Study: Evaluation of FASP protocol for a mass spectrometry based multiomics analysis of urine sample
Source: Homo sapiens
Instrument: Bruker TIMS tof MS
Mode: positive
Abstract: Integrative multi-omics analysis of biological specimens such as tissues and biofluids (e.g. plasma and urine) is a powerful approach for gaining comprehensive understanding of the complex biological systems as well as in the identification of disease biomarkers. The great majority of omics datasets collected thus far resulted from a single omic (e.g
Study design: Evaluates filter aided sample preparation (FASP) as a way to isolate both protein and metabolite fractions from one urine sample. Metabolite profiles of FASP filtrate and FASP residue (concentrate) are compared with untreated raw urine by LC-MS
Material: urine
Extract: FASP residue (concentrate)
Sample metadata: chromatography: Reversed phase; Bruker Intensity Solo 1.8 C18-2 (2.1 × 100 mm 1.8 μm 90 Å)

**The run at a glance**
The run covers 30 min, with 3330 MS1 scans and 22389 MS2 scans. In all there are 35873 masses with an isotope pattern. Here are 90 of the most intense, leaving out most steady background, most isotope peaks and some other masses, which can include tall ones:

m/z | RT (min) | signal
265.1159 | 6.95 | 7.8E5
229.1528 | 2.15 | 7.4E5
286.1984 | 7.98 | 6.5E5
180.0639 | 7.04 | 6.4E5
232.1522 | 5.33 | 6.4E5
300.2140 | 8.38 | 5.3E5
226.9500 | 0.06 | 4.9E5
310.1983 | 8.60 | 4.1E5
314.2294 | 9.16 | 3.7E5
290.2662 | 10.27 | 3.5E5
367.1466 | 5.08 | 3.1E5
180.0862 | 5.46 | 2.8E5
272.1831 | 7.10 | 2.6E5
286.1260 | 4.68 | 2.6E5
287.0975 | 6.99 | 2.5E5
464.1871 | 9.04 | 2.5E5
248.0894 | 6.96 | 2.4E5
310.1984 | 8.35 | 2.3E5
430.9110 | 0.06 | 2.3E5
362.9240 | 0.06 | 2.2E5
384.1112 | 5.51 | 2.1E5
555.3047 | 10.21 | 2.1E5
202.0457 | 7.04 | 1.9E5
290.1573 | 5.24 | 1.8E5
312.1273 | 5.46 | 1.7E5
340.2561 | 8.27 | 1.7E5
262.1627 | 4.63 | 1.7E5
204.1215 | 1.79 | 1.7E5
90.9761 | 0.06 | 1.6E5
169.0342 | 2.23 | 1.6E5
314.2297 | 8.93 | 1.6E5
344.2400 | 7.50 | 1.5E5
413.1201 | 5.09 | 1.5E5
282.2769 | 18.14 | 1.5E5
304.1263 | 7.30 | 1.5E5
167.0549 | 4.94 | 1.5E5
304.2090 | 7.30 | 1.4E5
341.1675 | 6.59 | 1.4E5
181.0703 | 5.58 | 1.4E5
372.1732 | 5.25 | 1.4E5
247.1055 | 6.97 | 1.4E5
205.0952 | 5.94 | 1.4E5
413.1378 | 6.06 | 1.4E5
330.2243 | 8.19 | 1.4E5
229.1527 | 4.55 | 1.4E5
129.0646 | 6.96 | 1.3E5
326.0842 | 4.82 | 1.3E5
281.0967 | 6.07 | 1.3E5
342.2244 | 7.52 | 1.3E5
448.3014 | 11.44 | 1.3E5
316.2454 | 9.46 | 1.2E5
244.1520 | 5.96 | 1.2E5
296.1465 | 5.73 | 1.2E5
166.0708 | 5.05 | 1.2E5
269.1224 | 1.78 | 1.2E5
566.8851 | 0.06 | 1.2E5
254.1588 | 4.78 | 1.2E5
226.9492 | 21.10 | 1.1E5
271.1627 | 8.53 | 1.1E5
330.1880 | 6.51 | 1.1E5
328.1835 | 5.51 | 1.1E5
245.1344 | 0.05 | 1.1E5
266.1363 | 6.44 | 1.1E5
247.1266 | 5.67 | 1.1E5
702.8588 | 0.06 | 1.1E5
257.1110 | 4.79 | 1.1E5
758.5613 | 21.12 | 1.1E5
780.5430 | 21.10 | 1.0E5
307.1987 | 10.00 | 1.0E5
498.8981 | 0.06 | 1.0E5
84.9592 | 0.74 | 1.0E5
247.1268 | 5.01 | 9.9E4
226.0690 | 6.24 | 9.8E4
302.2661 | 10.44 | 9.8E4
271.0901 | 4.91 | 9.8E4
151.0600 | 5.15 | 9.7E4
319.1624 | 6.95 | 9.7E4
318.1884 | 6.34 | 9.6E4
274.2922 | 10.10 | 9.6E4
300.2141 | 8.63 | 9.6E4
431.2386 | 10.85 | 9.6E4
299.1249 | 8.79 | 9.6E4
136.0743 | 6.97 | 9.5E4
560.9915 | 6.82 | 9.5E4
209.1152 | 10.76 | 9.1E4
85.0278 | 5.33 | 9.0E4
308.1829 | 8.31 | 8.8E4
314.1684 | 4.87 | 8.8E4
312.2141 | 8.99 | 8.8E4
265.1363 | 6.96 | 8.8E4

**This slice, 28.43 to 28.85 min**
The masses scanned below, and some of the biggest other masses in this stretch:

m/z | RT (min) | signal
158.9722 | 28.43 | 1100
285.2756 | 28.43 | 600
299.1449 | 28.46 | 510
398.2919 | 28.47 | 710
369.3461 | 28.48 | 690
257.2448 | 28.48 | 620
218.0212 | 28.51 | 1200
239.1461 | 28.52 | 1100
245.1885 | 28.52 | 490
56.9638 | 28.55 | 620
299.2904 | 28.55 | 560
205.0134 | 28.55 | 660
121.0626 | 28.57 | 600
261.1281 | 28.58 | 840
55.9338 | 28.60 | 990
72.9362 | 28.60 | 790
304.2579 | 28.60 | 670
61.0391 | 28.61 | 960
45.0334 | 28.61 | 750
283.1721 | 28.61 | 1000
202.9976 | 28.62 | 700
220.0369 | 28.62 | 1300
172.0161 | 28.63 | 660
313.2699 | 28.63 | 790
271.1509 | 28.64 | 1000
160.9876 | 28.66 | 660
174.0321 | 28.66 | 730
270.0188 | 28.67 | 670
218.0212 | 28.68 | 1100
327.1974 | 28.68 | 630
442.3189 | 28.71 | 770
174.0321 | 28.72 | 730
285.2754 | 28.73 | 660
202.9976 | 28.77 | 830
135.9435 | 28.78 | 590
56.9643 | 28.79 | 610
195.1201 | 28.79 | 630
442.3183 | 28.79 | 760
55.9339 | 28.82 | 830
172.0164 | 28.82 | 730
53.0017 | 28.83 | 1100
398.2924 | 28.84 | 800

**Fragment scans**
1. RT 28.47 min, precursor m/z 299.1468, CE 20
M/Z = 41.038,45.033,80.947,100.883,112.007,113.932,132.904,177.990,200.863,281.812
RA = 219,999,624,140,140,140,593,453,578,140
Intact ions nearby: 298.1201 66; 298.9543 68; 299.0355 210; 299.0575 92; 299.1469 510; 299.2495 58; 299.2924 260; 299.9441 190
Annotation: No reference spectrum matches. No confident formula. By mass alone: 45.033 C2H5O+, 41.038 C3H5+. The spectrum may be mixed.

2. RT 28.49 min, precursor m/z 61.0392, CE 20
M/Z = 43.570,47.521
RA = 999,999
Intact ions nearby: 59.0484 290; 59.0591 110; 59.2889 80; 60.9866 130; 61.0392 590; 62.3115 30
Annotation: Best ion formula, uncertain: CH5N2O+. This scan alone may not settle the call. Some main peaks are unassigned, so the spectrum may be mixed.

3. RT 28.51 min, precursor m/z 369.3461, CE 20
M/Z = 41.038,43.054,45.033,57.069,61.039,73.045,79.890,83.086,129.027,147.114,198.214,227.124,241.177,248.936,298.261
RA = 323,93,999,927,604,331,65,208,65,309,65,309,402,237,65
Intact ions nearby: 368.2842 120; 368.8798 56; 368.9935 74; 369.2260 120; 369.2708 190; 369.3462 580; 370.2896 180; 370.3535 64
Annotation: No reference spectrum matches. No confident formula. By mass alone: 45.033 C2H5O+, 43.054 C3H7+, 41.038 C3H5+.

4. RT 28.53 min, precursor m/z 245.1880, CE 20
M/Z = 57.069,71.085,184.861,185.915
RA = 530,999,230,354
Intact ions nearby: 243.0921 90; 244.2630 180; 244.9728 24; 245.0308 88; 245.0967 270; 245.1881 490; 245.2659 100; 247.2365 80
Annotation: Best ion formula, uncertain: C17H25O+.
Peak assignments:
- m/z 57.069 C4H9+ (loss of C13H16O)
- m/z 71.085 C5H11+ (loss of C12H14O)

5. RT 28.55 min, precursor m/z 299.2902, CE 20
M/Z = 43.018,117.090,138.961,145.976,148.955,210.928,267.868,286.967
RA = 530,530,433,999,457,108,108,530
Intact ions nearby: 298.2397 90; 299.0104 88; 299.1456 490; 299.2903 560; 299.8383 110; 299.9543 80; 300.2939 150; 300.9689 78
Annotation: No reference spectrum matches. No confident formula. By mass alone: 43.018 C2H3O+. The spectrum may be mixed.

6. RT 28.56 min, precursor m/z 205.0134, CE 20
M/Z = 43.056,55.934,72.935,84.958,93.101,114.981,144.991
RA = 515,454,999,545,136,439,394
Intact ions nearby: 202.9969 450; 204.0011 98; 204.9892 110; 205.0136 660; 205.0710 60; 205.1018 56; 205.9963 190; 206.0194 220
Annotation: Reads as inorganic or metal-containing ion.

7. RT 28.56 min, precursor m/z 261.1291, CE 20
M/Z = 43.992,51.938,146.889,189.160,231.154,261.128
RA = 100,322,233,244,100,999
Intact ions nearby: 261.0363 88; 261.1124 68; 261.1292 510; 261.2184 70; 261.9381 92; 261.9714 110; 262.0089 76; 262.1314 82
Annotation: Best ion formula, uncertain: C10H22NaO6+. This ion alone may not settle the call.

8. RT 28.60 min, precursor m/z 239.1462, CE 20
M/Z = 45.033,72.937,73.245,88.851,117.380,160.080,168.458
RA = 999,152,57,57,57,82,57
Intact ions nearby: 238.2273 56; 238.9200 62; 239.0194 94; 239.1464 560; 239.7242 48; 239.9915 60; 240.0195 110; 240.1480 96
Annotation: Best ion formula, uncertain: C10H23O6+. This scan alone may not settle the call.
Peak assignments:
- m/z 45.033 C2H5O+ (loss of C8H18O5)
Possible structures for C10H22O6 [M+H]+ (probability):
- pentaethylene glycol, OCCOCCOCCOCCOCCO 0.07
- COCCOCCOCOCCOCCO (in silico) 0.03
- none of these 0.90

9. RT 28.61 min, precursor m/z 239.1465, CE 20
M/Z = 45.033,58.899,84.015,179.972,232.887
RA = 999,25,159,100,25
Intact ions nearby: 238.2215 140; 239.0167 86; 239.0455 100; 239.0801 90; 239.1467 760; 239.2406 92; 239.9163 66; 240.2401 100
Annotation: Best ion formula, uncertain: C10H23O6+.
Peak assignments:
- m/z 45.033 C2H5O+ (loss of C8H18O5)
Possible structures for C10H22O6 [M+H]+ (probability):
- pentaethylene glycol, OCCOCCOCCOCCOCCO 0.10
- COCCOCCOCOCCOCCO (in silico) 0.05
- none of these 0.85

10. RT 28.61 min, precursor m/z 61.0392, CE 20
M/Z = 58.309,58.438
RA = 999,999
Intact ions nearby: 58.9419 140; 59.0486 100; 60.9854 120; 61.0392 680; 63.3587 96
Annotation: The ion is CH5N2O+. This scan alone may not settle the call.

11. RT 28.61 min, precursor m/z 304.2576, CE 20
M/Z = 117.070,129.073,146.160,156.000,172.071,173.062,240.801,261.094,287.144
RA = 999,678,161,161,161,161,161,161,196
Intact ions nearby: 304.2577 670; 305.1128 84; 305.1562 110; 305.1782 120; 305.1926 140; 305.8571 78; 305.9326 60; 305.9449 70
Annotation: Best ion formula, uncertain: C18H35NNaO+. This ion alone may not settle the call. Some main peaks are unassigned, so the spectrum may be mixed.

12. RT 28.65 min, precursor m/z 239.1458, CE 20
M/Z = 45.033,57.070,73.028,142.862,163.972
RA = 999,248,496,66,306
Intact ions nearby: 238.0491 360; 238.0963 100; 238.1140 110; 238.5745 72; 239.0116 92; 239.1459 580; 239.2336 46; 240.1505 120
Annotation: Likely formula C10H22O6 ([M+H]+, ion C10H23O6+). This scan alone may not settle the call.
Peak assignments:
- m/z 45.033 C2H5O+ (loss of C8H18O5)
- m/z 57.070 C4H9+ (loss of C6H14O6)
- m/z 73.028 C3H5O2+
Possible structures for C10H22O6 [M+H]+ (probability):
- pentaethylene glycol, OCCOCCOCCOCCOCCO 0.46
- none of these 0.54

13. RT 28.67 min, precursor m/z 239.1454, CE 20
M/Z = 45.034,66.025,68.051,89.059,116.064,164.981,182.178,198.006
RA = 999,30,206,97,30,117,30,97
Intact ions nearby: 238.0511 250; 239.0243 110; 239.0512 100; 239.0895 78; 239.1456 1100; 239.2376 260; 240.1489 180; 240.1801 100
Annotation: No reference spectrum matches. No confident formula. By mass alone: 45.034 C2H5O+.

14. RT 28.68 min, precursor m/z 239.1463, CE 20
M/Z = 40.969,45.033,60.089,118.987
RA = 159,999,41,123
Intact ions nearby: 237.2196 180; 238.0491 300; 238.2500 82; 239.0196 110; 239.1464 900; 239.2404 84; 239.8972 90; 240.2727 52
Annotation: Likely formula C10H22O6 ([M+H]+, ion C10H23O6+). This scan alone may not settle the call.
Peak assignments:
- m/z 45.033 C2H5O+ (loss of C8H18O5)
Possible structures for C10H22O6 [M+H]+ (probability):
- pentaethylene glycol, OCCOCCOCCOCCOCCO 0.11
- none of these 0.89

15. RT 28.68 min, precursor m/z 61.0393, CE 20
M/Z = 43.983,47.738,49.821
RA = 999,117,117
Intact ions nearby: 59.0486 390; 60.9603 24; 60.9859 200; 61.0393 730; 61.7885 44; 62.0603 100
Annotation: The ion is CH5N2O+. This scan alone may not settle the call. Some main peaks are unassigned, so the spectrum may be mixed.

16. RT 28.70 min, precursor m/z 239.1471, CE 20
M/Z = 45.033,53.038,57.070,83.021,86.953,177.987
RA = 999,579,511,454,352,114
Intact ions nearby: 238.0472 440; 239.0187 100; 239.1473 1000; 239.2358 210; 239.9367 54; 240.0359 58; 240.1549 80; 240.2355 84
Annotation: Likely formula C10H22O6 ([M+H]+, ion C10H23O6+). This scan alone may not settle the call.
Peak assignments:
- m/z 45.033 C2H5O+ (loss of C8H18O5)
- m/z 53.038 C4H5+
- m/z 57.070 C4H9+ (loss of C6H14O6)
Possible structures for C10H22O6 [M+H]+ (probability):
- pentaethylene glycol, OCCOCCOCCOCCOCCO 0.26
- none of these 0.74

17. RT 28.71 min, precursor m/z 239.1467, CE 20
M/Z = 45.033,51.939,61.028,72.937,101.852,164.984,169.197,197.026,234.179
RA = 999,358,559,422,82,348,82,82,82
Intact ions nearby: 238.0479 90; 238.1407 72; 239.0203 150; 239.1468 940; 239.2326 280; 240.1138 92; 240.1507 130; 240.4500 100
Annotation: Likely formula C10H22O6 ([M+H]+, ion C10H23O6+). This scan alone may not settle the call.
Peak assignments:
- m/z 45.033 C2H5O+ (loss of C8H18O5)
- m/z 61.028 C2H5O2+ (loss of C8H18O4)
Possible structures for C10H22O6 [M+H]+ (probability):
- pentaethylene glycol, OCCOCCOCCOCCOCCO 0.11
- none of these 0.89

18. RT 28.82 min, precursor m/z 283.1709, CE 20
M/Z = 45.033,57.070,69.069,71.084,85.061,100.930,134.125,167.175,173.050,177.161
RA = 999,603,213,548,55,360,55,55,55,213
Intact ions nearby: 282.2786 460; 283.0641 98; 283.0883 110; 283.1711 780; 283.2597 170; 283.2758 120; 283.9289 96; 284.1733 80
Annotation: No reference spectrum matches. No confident formula. By mass alone: 69.069 C5H9+, 57.070 C4H9+, 45.033 C2H5O+.

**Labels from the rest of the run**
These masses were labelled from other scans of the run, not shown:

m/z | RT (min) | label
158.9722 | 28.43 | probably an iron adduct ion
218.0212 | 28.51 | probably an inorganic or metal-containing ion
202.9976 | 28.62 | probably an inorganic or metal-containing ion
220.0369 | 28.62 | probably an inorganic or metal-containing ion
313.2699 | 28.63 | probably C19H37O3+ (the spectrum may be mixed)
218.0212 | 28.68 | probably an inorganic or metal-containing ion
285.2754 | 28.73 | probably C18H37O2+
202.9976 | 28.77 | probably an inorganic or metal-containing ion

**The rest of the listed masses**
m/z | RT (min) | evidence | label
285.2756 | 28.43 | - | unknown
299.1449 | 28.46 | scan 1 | unknown
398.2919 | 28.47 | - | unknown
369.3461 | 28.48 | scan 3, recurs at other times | unknown (perhaps background, or a peak's tail)
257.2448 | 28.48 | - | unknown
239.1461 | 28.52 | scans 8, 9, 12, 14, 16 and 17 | probably C10H22O6 [M+H]+
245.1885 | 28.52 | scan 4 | tentatively C17H25O+
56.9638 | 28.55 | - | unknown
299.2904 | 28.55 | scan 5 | unknown
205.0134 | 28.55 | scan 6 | probably an inorganic or metal-containing ion
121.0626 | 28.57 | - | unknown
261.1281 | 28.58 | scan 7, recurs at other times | tentatively C10H22NaO6+ (perhaps background, or a peak's tail)
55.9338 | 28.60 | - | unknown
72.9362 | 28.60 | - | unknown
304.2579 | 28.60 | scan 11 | tentatively C18H35NNaO+ (the spectrum may be mixed)
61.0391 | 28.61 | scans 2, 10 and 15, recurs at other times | tentatively CH5N2O+ (the spectrum may be mixed) (perhaps background, or a peak's tail)
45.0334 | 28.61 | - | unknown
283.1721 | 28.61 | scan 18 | unknown
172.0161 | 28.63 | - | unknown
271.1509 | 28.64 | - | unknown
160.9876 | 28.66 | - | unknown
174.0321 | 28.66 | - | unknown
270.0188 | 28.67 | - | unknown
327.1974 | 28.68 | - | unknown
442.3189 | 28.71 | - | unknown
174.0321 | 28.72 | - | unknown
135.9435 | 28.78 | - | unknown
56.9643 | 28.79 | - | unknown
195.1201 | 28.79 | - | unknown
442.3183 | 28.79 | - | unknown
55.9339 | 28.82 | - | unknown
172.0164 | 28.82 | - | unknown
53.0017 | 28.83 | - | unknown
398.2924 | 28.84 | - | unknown